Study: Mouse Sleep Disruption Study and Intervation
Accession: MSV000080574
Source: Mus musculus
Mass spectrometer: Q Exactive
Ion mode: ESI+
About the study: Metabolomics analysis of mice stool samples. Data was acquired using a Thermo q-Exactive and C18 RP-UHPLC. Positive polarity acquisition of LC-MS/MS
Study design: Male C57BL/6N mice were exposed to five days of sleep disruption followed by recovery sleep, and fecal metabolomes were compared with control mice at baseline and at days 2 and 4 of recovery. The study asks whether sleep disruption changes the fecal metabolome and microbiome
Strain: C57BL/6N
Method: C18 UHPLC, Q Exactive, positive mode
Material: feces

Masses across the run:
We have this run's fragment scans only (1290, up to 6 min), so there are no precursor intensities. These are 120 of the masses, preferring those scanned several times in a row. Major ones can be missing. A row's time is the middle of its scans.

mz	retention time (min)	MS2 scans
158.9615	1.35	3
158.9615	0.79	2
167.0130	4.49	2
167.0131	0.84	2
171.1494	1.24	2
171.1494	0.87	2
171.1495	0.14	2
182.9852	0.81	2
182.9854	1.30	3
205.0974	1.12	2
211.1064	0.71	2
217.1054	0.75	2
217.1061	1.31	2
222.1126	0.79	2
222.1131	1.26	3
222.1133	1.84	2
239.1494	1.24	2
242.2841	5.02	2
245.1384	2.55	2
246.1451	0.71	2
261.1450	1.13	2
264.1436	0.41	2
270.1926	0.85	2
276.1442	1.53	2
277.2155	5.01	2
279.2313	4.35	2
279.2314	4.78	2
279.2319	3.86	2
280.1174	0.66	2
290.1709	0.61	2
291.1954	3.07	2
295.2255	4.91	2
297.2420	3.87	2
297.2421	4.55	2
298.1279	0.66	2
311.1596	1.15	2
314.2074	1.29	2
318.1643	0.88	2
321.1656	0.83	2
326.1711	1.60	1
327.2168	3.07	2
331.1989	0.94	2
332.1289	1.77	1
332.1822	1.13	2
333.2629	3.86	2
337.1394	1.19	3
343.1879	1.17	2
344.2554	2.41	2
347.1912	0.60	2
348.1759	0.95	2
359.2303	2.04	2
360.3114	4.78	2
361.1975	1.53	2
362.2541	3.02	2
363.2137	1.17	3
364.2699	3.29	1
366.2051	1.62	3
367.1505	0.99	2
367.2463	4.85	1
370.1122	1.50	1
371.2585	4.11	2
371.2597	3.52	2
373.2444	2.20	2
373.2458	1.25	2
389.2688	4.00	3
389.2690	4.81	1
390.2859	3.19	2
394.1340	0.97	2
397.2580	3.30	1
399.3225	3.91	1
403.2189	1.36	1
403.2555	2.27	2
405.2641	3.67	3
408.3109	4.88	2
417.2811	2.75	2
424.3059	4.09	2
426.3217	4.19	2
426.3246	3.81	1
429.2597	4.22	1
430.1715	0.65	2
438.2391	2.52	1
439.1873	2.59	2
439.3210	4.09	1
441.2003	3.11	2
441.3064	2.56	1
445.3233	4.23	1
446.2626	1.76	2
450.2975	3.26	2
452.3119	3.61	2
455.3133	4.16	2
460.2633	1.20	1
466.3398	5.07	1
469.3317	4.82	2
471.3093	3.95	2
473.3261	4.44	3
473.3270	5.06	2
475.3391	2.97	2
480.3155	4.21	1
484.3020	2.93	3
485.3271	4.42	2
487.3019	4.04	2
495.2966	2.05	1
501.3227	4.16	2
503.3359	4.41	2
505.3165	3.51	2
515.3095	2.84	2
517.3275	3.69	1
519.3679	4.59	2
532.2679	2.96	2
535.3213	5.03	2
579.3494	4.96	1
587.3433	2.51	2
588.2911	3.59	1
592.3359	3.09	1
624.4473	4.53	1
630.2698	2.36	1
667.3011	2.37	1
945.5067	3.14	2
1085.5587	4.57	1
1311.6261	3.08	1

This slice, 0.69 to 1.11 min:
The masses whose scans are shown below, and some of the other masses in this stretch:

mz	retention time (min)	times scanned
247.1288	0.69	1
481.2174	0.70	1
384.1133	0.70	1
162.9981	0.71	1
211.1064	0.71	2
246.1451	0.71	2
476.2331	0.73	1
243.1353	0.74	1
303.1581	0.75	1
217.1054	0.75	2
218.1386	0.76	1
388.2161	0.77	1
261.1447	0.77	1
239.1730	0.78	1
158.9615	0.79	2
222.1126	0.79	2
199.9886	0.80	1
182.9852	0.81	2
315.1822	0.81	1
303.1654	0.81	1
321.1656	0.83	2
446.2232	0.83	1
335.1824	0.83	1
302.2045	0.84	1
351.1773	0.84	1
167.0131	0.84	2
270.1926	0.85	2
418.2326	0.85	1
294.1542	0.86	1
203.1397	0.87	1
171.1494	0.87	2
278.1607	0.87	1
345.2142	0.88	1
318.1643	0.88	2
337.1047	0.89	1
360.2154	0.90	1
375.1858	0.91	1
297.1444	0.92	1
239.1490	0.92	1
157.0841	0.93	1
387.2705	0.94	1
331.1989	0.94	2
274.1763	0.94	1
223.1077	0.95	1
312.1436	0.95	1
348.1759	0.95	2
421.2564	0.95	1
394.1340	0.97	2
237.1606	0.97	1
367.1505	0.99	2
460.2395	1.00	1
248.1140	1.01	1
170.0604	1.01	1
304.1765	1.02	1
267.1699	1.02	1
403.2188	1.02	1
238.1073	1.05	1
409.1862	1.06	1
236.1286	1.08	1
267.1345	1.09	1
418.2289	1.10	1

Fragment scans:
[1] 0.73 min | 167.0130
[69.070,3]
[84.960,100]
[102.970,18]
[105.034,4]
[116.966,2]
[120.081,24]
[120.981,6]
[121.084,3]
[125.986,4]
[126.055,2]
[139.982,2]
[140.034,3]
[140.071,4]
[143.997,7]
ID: Likely calcium adduct ion: CaC5H7N2O2+. (p = 0.86)

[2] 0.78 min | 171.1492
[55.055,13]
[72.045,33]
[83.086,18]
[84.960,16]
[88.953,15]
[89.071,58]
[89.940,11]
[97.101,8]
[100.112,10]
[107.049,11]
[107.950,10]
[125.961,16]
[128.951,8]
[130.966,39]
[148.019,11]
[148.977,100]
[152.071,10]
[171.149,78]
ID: Best ion formula, uncertain: C9H19N2O+. Some main peaks are unassigned, so the spectrum may be mixed.

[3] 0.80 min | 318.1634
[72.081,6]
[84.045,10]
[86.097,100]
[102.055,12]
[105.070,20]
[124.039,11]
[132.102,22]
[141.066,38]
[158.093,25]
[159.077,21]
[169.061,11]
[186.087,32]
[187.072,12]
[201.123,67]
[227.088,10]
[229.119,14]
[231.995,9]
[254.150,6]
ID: By mass alone: 105.070 C8H9+, 102.055 C4H8NO2+, 86.097 C5H12N+, 84.045 C4H6NO+, 72.081 C4H10N+.

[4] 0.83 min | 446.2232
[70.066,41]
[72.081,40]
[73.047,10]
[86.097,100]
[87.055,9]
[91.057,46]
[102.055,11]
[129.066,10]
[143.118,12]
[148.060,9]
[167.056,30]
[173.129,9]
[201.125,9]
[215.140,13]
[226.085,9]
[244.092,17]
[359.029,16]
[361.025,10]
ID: Best ion formula, uncertain: C18H32N5O8+. This ion alone may not settle the call. (p = 0.59).
Assigned peaks: 70.066: C4H8N+; 72.081: C4H10N+; 86.097: C5H12N+; 87.055: C3H7N2O+; 102.055: C4H8NO2+; 129.066: C5H9N2O2+; 143.118: C7H15N2O+; 148.060: C5H10NO4+; 173.129: C8H17N2O2+; 215.140: C10H19N2O3+; 244.092: C9H14N3O5+

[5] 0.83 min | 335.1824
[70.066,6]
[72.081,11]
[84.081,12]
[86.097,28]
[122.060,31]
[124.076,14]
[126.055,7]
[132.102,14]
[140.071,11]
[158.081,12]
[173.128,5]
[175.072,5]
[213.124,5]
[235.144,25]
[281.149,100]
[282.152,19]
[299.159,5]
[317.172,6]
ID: Likely formula C14H26N2O7 ([M+H]+, ion C14H27N2O7+). (p = 0.71).
Assigned peaks: 70.066: C4H8N+; 72.081: C4H10N+; 84.081: C5H10N+; 86.097: C5H12N+; 122.060: C7H8NO+; 124.076: C7H10NO+; 126.055: C6H8NO2+; 132.102: C6H14NO2+; 140.071: C7H10NO2+; 158.081: C7H12NO3+; 173.128: C8H17N2O2+; 175.072: C6H11N2O4+; 213.124: C10H17N2O3+; 235.144: C13H19N2O2+; 281.149: C14H21N2O4+ (3 H2O lost); 299.159: C14H23N2O5+ (2 H2O lost); 317.172: C14H25N2O6+ (H2O lost)

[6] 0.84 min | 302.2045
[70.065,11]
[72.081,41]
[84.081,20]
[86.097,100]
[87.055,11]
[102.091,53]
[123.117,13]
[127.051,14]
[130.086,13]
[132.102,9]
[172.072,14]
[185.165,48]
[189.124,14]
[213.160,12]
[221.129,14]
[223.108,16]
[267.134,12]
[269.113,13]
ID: By mass alone: 87.055 C3H7N2O+, 86.097 C5H12N+, 84.081 C5H10N+, 72.081 C4H10N+, 70.065 C4H8N+.

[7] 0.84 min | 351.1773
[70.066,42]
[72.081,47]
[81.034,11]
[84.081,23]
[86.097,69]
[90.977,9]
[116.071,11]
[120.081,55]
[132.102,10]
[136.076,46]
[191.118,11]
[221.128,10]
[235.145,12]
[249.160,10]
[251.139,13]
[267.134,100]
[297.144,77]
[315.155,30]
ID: Likely formula C14H26N2O8 ([M+H]+, ion C14H27N2O8+). (p = 0.83).
Assigned peaks: 70.066: C4H8N+; 72.081: C4H10N+; 81.034: C5H5O+; 84.081: C5H10N+; 86.097: C5H12N+; 116.071: C5H10NO2+; 120.081: C8H10N+; 132.102: C6H14NO2+; 136.076: C8H10NO+; 191.118: C11H15N2O+; 221.128: C12H17N2O2+; 235.145: C13H19N2O2+; 251.139: C13H19N2O3+; 267.134: C13H19N2O4+; 297.144: C14H21N2O5+ (3 H2O lost); 315.155: C14H23N2O6+ (2 H2O lost)
Structure candidates for C14H26N2O8 [M+H]+, most likely first: CC(C)CC(NC(=O)CNCC(=O)C(O)C(O)C(O)CO)C(=O)O (in silico): 0.10; CCC(C)C(NC(=O)CNCC(=O)C(O)C(O)C(O)CO)C(=O)O (in silico): 0.03; not listed: 0.87

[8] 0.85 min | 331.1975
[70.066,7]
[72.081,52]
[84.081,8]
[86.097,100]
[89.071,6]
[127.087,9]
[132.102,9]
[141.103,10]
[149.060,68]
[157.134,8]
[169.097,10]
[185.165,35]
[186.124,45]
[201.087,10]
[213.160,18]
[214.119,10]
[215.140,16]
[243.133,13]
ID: Likely formula C14H26N4O5 ([M+H]+, ion C14H27N4O5+). (p = 0.89).
Assigned peaks: 70.066: C4H8N+; 72.081: C4H10N+; 84.081: C5H10N+; 86.097: C5H12N+; 89.071: C3H9N2O+; 127.087: C6H11N2O+; 132.102: C6H14NO2+; 141.103: C7H13N2O+; 149.060: C9H9O2+; 157.134: C8H17N2O+; 169.097: C8H13N2O2+; 185.165: C10H21N2O+; 186.124: C8H16N3O2+; 201.087: C8H13N2O4+; 213.160: C11H21N2O2+; 214.119: C9H16N3O3+; 215.140: C10H19N2O3+; 243.133: C11H19N2O4+ (C3H8N2O lost)
Structure candidates for C14H26N4O5 [M+H]+, most likely first: Gln-Ala-Ile, CCC(C)C(NC(=O)C(C)NC(=O)C(N)CCC(N)=O)C(=O)O: 0.06; Gln-Ala-Leu, CC(C)CC(NC(=O)C(C)NC(=O)C(N)CCC(N)=O)C(=O)O: 0.05; not listed: 0.89

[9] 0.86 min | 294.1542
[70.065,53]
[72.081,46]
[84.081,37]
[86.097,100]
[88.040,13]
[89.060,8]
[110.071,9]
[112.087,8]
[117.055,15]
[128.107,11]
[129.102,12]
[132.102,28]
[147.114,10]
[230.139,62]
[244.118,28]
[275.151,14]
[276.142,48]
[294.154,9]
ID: Best ion formula, uncertain: C12H24NO7+. (p = 0.54).
Assigned peaks: 70.065: C4H8N+; 72.081: C4H10N+; 84.081: C5H10N+; 86.097: C5H12N+; 88.040: C3H6NO2+; 89.060: C4H9O2+; 117.055: C5H9O3+; 128.107: C7H14NO+; 132.102: C6H14NO2+; 230.139: C11H20NO4+ (CH2O2 + H2O lost); 244.118: C11H18NO5+; 294.154: C12H24NO7+ (precursor)

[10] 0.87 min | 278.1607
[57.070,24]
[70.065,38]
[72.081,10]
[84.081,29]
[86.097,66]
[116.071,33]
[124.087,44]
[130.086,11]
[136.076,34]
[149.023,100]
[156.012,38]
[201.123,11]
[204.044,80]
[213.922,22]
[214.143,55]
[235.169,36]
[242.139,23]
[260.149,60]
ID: Likely formula C12H23NO6 ([M+H]+, ion C12H24NO6+). (p = 0.74).
Assigned peaks: 57.070: C4H9+; 70.065: C4H8N+; 72.081: C4H10N+; 84.081: C5H10N+; 86.097: C5H12N+; 116.071: C5H10NO2+; 130.086: C6H12NO2+; 136.076: C8H10NO+; 149.023: C8H5O3+; 214.143: C11H20NO3+ (CH2O2 + H2O lost); 242.139: C12H20NO4+ (2 H2O lost); 260.149: C12H22NO5+ (H2O lost)

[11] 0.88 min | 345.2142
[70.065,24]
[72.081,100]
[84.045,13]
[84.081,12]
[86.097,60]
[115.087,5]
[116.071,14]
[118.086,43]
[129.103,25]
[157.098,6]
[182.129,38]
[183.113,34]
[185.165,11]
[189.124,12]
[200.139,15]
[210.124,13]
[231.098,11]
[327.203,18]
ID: Tentatively Gln-Val-Val, CC(C)C(NC(=O)C(NC(=O)C(N)CCC(N)=O)C(C)C)C(=O)O or a related isomer (C15H28N4O5, [M+H]+). (p = 0.51).
Assigned peaks: 70.065: C4H8N+; 72.081: C4H10N+; 84.045: C4H6NO+; 84.081: C5H10N+; 86.097: C5H12N+; 115.087: C5H11N2O+; 116.071: C5H10NO2+; 118.086: C5H12NO2+; 129.103: C6H13N2O+; 157.098: C7H13N2O2+; 182.129: C9H16N3O+; 183.113: C9H15N2O2+; 185.165: C10H21N2O+; 189.124: C8H17N2O3+; 200.139: C9H18N3O2+; 210.124: C10H16N3O2+; 231.098: C9H15N2O5+; 327.203: C15H27N4O4+ (H2O lost)
Structure candidates for C15H28N4O5 [M+H]+, most likely first: Gln-Val-Val, CC(C)C(NC(=O)C(NC(=O)C(N)CCC(N)=O)C(C)C)C(=O)O: 0.39; not listed: 0.61

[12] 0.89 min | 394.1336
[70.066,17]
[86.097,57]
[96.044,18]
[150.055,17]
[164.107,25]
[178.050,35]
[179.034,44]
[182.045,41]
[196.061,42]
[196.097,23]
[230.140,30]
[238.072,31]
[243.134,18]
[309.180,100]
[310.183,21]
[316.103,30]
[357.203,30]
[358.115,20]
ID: Likely formula C15H23NO11 ([M+H]+, ion C15H24NO11+). (p = 0.98).
Assigned peaks: 70.066: C4H8N+; 86.097: C5H12N+; 96.044: C5H6NO+; 150.055: C8H8NO2+; 164.107: C10H14NO+; 178.050: C9H8NO3+; 179.034: C9H7O4+; 182.045: C8H8NO4+; 196.061: C9H10NO4+; 196.097: C10H14NO3+; 230.140: C11H20NO4+; 316.103: C13H18NO8+ (C2H6O3 lost); 358.115: C15H20NO9+ (2 H2O lost)
Structure candidates for C15H23NO11 [M+H]+, most likely first: CC(=O)NC1C(O)CC(O)(C(=O)O)OC1C(OC(C)=O)C(O)COC(C)=O: 0.23; CC(=O)NC1C(O)CC(O)(C(=O)O)OC1C(O)C(COC(C)=O)OC(C)=O: 0.06; CC(=O)OCC(O)C(O)C1OC(O)(C(=O)O)C(C(C)=O)C(OC(C)=O)C1N: 0.04; CC(=O)NC(C(O)CC(=O)C(=O)O)C(O)C(O)C(COC(C)=O)OC(C)=O: 0.04; CC(=O)NC(C(O)CC(=O)C(=O)O)C(O)C(OC(C)=O)C(O)COC(C)=O: 0.04; not listed: 0.59

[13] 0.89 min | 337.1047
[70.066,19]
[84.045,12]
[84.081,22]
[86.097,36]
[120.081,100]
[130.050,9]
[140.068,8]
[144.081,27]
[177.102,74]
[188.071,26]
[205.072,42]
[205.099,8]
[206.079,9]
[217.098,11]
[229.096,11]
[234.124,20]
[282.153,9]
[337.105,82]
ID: By mass alone: 144.081 C10H10N+, 130.050 C5H8NO3+, 120.081 C8H10N+, 86.097 C5H12N+, 84.081 C5H10N+, 84.045 C4H6NO+, 70.066 C4H8N+.

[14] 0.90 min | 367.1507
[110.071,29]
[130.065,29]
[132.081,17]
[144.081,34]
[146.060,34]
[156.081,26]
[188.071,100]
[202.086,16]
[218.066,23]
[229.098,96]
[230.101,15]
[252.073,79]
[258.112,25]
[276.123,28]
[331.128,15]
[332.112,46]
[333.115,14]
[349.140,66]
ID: [M+H]+ of C17H22N2O7; probably 1-beta-D-Glucopyranosyl-L-tryptophan, NC(Cc1cn(C2OC(CO)C(O)C(O)C2O)c2ccccc12)C(=O)O or a near isomer. (p = 0.83).
Assigned peaks: 130.065: C9H8N+; 132.081: C9H10N+; 144.081: C10H10N+; 146.060: C9H8NO+; 156.081: C11H10N+; 188.071: C11H10NO2+; 202.086: C12H12NO2+; 218.066: C8H12NO6+; 229.098: C13H13N2O2+; 258.112: C15H16NO3+; 276.123: C15H18NO4+ (C2H5NO3 lost); 331.128: C17H19N2O5+ (2 H2O lost); 332.112: C17H18NO6+ (H2O + NH3 lost); 349.140: C17H21N2O6+ (H2O lost)

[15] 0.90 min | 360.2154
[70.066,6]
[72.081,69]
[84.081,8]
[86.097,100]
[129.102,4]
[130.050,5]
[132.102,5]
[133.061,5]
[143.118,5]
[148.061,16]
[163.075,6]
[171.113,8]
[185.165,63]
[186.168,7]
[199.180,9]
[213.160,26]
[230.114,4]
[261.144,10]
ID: Tentatively Leu-Val-Glu, CC(C)CC(N)C(=O)NC(C(=O)NC(CCC(=O)O)C(=O)O)C(C)C or a related isomer (C16H29N3O6, [M+H]+). (p = 0.51). Likely class: Polypeptides.
Assigned peaks: 70.066: C4H8N+; 72.081: C4H10N+; 84.081: C5H10N+; 86.097: C5H12N+; 129.102: C6H13N2O+; 130.050: C5H8NO3+; 132.102: C6H14NO2+; 133.061: C4H9N2O3+; 143.118: C7H15N2O+; 148.061: C5H10NO4+; 163.075: C10H11O2+; 171.113: C8H15N2O2+; 185.165: C10H21N2O+; 199.180: C11H23N2O+; 213.160: C11H21N2O2+; 230.114: C9H16N3O4+; 261.144: C11H21N2O5+ (C5H9NO lost)
Structure candidates for C16H29N3O6 [M+H]+, most likely first: Leu-Val-Glu, CC(C)CC(N)C(=O)NC(C(=O)NC(CCC(=O)O)C(=O)O)C(C)C: 0.08; Val-Leu-Glu, CC(C)CC(NC(=O)C(N)C(C)C)C(=O)NC(CCC(=O)O)C(=O)O: 0.06; not listed: 0.86

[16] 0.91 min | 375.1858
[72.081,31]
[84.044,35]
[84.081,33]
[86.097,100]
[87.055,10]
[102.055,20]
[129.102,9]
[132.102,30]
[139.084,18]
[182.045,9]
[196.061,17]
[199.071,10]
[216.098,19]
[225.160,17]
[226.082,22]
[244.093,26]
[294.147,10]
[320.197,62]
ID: Likely formula C15H26N4O7 ([M+H]+, ion C15H27N4O7+). (p = 0.89).
Assigned peaks: 72.081: C4H10N+; 84.044: C4H6NO+; 84.081: C5H10N+; 86.097: C5H12N+; 87.055: C3H7N2O+; 102.055: C4H8NO2+; 129.102: C6H13N2O+; 132.102: C6H14NO2+; 182.045: C8H8NO4+; 196.061: C9H10NO4+; 199.071: C8H11N2O4+; 216.098: C8H14N3O4+; 225.160: C12H21N2O2+; 226.082: C9H12N3O4+; 244.093: C9H14N3O5+; 294.147: C14H20N3O4+

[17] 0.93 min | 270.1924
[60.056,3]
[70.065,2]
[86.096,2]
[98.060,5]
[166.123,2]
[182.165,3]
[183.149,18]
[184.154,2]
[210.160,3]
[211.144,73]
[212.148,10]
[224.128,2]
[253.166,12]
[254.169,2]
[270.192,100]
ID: Ion formula C12H24N5O2+; adduct and structure open. (p = 1.00). Likely class: Carboxylic acids and derivatives.
Assigned peaks: 98.060: C5H8NO+; 183.149: C10H19N2O+ (C2H5N3O lost); 210.160: C11H20N3O+ (CH4N2O lost); 211.144: C11H19N2O2+ (CH5N3 lost); 253.166: C12H21N4O2+ (NH3 lost); 270.192: C12H24N5O2+ (precursor)

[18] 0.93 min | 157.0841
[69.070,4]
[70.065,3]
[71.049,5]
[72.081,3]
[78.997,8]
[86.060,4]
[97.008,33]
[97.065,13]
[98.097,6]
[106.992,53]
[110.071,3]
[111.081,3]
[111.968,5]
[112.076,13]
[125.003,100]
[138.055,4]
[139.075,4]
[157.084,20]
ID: Best ion formula, uncertain: C6H14NaO3+. Some main peaks are unassigned, so the spectrum may be mixed.

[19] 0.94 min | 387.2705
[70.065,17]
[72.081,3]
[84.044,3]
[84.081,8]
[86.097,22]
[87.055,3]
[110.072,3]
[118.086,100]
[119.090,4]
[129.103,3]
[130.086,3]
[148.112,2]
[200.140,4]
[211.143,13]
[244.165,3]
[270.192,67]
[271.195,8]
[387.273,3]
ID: Likely formula C17H34N6O4 ([M+H]+, ion C17H35N6O4+). (p = 0.85).
Assigned peaks: 70.065: C4H8N+; 84.081: C5H10N+; 86.097: C5H12N+; 118.086: C5H12NO2+; 270.192: C12H24N5O2+; 387.273: C17H35N6O4+ (precursor)

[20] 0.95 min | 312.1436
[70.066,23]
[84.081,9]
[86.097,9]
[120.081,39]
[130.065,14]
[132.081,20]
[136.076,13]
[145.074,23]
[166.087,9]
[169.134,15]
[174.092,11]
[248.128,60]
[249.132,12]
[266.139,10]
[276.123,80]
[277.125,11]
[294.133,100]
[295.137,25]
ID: Likely formula C15H21NO6 ([M+H]+, ion C15H22NO6+). (p = 0.95).
Assigned peaks: 70.066: C4H8N+; 84.081: C5H10N+; 86.097: C5H12N+; 120.081: C8H10N+; 130.065: C9H8N+; 132.081: C9H10N+; 136.076: C8H10NO+; 166.087: C9H12NO2+; 174.092: C11H12NO+; 248.128: C14H18NO3+ (CH2O2 + H2O lost); 266.139: C14H20NO4+ (CH2O2 lost); 276.123: C15H18NO4+ (2 H2O lost); 294.133: C15H20NO5+ (H2O lost)

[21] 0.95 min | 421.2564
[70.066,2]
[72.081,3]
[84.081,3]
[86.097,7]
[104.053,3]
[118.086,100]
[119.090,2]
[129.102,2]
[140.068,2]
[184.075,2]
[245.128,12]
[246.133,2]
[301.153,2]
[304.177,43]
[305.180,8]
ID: By mass alone: 118.086 C5H12NO2+, 86.097 C5H12N+.

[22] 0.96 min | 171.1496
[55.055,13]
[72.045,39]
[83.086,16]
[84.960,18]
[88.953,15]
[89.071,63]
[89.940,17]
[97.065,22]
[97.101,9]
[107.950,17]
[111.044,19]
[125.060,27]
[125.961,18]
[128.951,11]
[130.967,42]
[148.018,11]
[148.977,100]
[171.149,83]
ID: Best ion formula, uncertain: C9H19N2O+. Some main peaks are unassigned, so the spectrum may be mixed.

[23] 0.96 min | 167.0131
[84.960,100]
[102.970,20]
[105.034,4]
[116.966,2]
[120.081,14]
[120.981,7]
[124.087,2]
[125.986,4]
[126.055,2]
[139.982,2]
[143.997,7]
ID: Likely calcium adduct ion: CaC5H7N2O2+. (p = 0.86)

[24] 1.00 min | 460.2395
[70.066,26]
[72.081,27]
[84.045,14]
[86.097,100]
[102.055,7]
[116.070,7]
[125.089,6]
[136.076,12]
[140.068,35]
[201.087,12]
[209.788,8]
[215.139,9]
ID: Ion formula C19H34N5O8+; adduct and structure open. This scan alone may not settle the call. (p = 0.90).
Assigned peaks: 70.066: C4H8N+; 72.081: C4H10N+; 84.045: C4H6NO+; 86.097: C5H12N+; 102.055: C4H8NO2+; 116.070: C5H10NO2+; 136.076: C8H10NO+; 201.087: C8H13N2O4+; 215.139: C10H19N2O3+

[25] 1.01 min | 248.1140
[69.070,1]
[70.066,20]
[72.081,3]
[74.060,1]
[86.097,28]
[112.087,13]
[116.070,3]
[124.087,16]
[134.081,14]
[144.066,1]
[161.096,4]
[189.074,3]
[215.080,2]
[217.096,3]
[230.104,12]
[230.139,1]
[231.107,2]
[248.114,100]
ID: Best ion formula, uncertain: C11H14N5O2+. This scan alone may not settle the call. (p = 0.73).
Assigned peaks: 69.070: C5H9+; 70.066: C4H8N+; 72.081: C4H10N+; 74.060: C3H8NO+; 112.087: C5H10N3+; 116.070: C5H10NO2+; 124.087: C6H10N3+; 230.104: C11H12N5O+ (H2O lost); 248.114: C11H14N5O2+ (precursor)

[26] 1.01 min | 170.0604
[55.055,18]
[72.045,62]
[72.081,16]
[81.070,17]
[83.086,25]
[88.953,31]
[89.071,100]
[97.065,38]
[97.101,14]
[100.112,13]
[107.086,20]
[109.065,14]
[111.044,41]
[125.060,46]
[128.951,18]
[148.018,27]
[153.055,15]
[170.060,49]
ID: Best ion formula, uncertain: C11H8NO+. Possibly formed in the source. Some main peaks are unassigned, so the spectrum may be mixed.

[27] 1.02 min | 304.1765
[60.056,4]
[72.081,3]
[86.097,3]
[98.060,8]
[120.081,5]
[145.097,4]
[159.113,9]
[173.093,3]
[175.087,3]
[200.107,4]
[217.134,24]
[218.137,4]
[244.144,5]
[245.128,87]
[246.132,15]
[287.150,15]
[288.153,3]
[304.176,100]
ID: [M+H]+ of C15H21N5O2; probably N=C(N)NCCCC1NC(=O)C(Cc2ccccc2)NC1=O or a near isomer. (p = 0.76). Likely class: Carboxylic acids and derivatives.
Assigned peaks: 98.060: C5H8NO+; 120.081: C8H10N+; 145.097: C6H13N2O2+; 159.113: C7H15N2O2+; 200.107: C13H14NO+; 217.134: C13H17N2O+ (C2H5N3O lost); 244.144: C14H18N3O+ (CH4N2O lost); 245.128: C14H17N2O2+ (CH5N3 lost); 287.150: C15H19N4O2+ (NH3 lost); 304.176: C15H22N5O2+ (precursor)

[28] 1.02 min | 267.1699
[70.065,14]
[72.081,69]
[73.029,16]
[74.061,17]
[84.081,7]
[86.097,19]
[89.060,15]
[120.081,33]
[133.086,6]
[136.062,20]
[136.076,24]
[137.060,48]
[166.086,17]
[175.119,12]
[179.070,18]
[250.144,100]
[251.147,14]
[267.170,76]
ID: Likely formula C14H22N2O3 ([M+H]+, ion C14H23N2O3+). (p = 0.96). Likely class: Phenols.
Assigned peaks: 70.065: C4H8N+; 72.081: C4H10N+; 73.029: C3H5O2+; 74.061: C3H8NO+; 84.081: C5H10N+; 86.097: C5H12N+; 120.081: C8H10N+; 136.076: C8H10NO+; 137.060: C8H9O2+; 166.086: C9H12NO2+; 179.070: C10H11O3+ (C4H12N2 lost); 250.144: C14H20NO3+ (NH3 lost); 267.170: C14H23N2O3+ (precursor)
Structure candidates for C14H22N2O3 [M+H]+, most likely first: COc1cc(CCC(=O)NCCCCN)ccc1O: 0.51; COc1ccc(CCC(=O)NCCCCN)cc1O (in silico): 0.04; not listed: 0.45

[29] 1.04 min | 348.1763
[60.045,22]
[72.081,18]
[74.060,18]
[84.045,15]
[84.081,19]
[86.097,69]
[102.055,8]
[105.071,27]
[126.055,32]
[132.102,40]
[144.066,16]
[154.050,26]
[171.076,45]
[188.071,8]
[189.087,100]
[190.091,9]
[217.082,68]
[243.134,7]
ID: Likely formula C14H25N3O7 ([M+H]+, ion C14H26N3O7+). (p = 0.95).
Assigned peaks: 60.045: C2H6NO+; 72.081: C4H10N+; 74.060: C3H8NO+; 84.045: C4H6NO+; 84.081: C5H10N+; 86.097: C5H12N+; 102.055: C4H8NO2+; 105.071: C8H9+; 126.055: C6H8NO2+; 132.102: C6H14NO2+; 144.066: C6H10NO3+; 154.050: C7H8NO3+; 171.076: C7H11N2O3+; 188.071: C11H10NO2+; 189.087: C7H13N2O4+; 217.082: C8H13N2O5+; 243.134: C11H19N2O4+
Structure candidates for C14H25N3O7 [M+H]+, most likely first: Ser-Glu-Leu, CC(C)CC(NC(=O)C(CCC(=O)O)NC(=O)C(N)CO)C(=O)O: 0.24; Ser-Glu-Ile, CCC(C)C(NC(=O)C(CCC(=O)O)NC(=O)C(N)CO)C(=O)O: 0.07; not listed: 0.69

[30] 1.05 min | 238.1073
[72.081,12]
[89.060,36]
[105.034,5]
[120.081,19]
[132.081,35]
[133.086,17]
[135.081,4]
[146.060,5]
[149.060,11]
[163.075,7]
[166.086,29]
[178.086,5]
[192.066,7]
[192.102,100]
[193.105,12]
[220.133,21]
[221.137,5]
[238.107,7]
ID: Likely formula C12H15NO4 ([M+H]+, ion C12H16NO4+). (p = 0.96). Likely class: Carboxylic acids and derivatives.
Assigned peaks: 72.081: C4H10N+; 89.060: C4H9O2+; 105.034: C7H5O+; 120.081: C8H10N+; 132.081: C9H10N+; 135.081: C9H11O+; 146.060: C9H8NO+ (C3H8O3 lost); 149.060: C9H9O2+ (C3H7NO2 lost); 163.075: C10H11O2+ (C2H5NO2 lost); 166.086: C9H12NO2+ (C3H4O2 lost); 178.086: C10H12NO2+ (C2H4O2 lost); 192.066: C10H10NO3+ (C2H6O lost); 192.102: C11H14NO2+ (CH2O2 lost); 238.107: C12H16NO4+ (precursor)
Structure candidates for C12H15NO4 [M+H]+, most likely first: N-lactoyl-phenylalanine, CC(O)C(=O)NC(Cc1ccccc1)C(=O)O: 0.09; 3-hydroxypropionyl phenylalanine, O=C(CCO)NC(Cc1ccccc1)C(=O)O: 0.05; 2-[(2-methoxyacetyl)amino]-3-phenylpropanoic acid, COCC(=O)NC(Cc1ccccc1)C(=O)O: 0.05; not listed: 0.81

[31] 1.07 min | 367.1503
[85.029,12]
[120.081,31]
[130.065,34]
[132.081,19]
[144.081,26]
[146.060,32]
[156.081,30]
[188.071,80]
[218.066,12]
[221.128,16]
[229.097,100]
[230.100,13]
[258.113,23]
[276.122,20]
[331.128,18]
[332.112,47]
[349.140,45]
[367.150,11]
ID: [M+H]+ of C17H22N2O7; probably 1-beta-D-Glucopyranosyl-L-tryptophan, NC(Cc1cn(C2OC(CO)C(O)C(O)C2O)c2ccccc12)C(=O)O or a near isomer. (p = 0.84).
Assigned peaks: 85.029: C4H5O2+; 120.081: C8H10N+; 130.065: C9H8N+; 132.081: C9H10N+; 144.081: C10H10N+; 146.060: C9H8NO+; 156.081: C11H10N+; 188.071: C11H10NO2+; 218.066: C8H12NO6+; 221.128: C12H17N2O2+; 229.097: C13H13N2O2+; 258.113: C15H16NO3+; 276.122: C15H18NO4+ (C2H5NO3 lost); 331.128: C17H19N2O5+ (2 H2O lost); 332.112: C17H18NO6+ (H2O + NH3 lost); 349.140: C17H21N2O6+ (H2O lost); 367.150: C17H23N2O7+ (precursor)

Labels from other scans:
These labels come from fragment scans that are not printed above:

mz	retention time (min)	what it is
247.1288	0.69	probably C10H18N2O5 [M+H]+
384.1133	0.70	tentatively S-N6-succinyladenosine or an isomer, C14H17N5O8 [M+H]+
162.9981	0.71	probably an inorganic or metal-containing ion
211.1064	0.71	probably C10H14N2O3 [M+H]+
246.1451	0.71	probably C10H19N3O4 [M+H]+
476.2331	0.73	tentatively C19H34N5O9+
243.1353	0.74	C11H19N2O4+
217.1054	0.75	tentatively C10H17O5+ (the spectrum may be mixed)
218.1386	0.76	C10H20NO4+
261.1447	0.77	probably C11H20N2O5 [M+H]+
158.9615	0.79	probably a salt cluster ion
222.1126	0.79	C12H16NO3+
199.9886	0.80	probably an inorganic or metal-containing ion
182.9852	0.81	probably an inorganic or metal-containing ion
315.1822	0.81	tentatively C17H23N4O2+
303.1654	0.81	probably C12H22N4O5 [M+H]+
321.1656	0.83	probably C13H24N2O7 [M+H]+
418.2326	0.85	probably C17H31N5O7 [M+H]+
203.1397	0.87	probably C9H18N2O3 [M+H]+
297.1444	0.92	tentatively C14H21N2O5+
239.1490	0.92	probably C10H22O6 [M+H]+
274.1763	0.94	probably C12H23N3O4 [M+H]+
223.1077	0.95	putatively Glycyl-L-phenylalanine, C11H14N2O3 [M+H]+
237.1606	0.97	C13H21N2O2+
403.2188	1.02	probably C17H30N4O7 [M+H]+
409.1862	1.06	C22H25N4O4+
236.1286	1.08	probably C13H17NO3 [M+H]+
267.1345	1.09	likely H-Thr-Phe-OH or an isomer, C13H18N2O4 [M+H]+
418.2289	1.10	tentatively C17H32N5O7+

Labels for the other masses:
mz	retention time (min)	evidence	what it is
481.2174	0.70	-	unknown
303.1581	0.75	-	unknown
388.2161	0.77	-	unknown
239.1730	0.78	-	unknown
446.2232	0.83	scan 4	tentatively C18H32N5O8+
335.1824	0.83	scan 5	probably C14H26N2O7 [M+H]+
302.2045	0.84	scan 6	unknown
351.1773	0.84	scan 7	probably C14H26N2O8 [M+H]+
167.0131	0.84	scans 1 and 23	probably a calcium adduct ion
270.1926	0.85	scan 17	C12H24N5O2+
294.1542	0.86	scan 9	tentatively C12H24NO7+
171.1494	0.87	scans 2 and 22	tentatively C9H19N2O+ (the spectrum may be mixed)
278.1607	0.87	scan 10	probably C12H23NO6 [M+H]+
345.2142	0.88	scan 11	tentatively Gln-Val-Val or an isomer, C15H28N4O5 [M+H]+
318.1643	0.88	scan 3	unknown
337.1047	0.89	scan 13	unknown
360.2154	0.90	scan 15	tentatively Leu-Val-Glu or an isomer, C16H29N3O6 [M+H]+
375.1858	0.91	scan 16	probably C15H26N4O7 [M+H]+
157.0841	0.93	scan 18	tentatively C6H14NaO3+ (the spectrum may be mixed)
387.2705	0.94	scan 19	probably C17H34N6O4 [M+H]+
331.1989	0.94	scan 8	probably C14H26N4O5 [M+H]+
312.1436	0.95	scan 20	probably C15H21NO6 [M+H]+
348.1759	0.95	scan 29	probably C14H25N3O7 [M+H]+
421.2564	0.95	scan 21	unknown
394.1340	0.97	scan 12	probably C15H23NO11 [M+H]+
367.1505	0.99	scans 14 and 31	likely 1-beta-D-Glucopyranosyl-L-tryptophan or an isomer, C17H22N2O7 [M+H]+
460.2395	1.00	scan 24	probably C19H34N5O8+
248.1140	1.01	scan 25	tentatively C11H14N5O2+
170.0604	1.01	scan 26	tentatively C11H8NO+ (the spectrum may be mixed)
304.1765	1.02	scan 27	likely N=C(N)NCCCC1NC(=O)C(Cc2ccccc2)NC1=O or an isomer, C15H21N5O2 [M+H]+
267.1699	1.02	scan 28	probably C14H22N2O3 [M+H]+
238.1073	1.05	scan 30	probably C12H15NO4 [M+H]+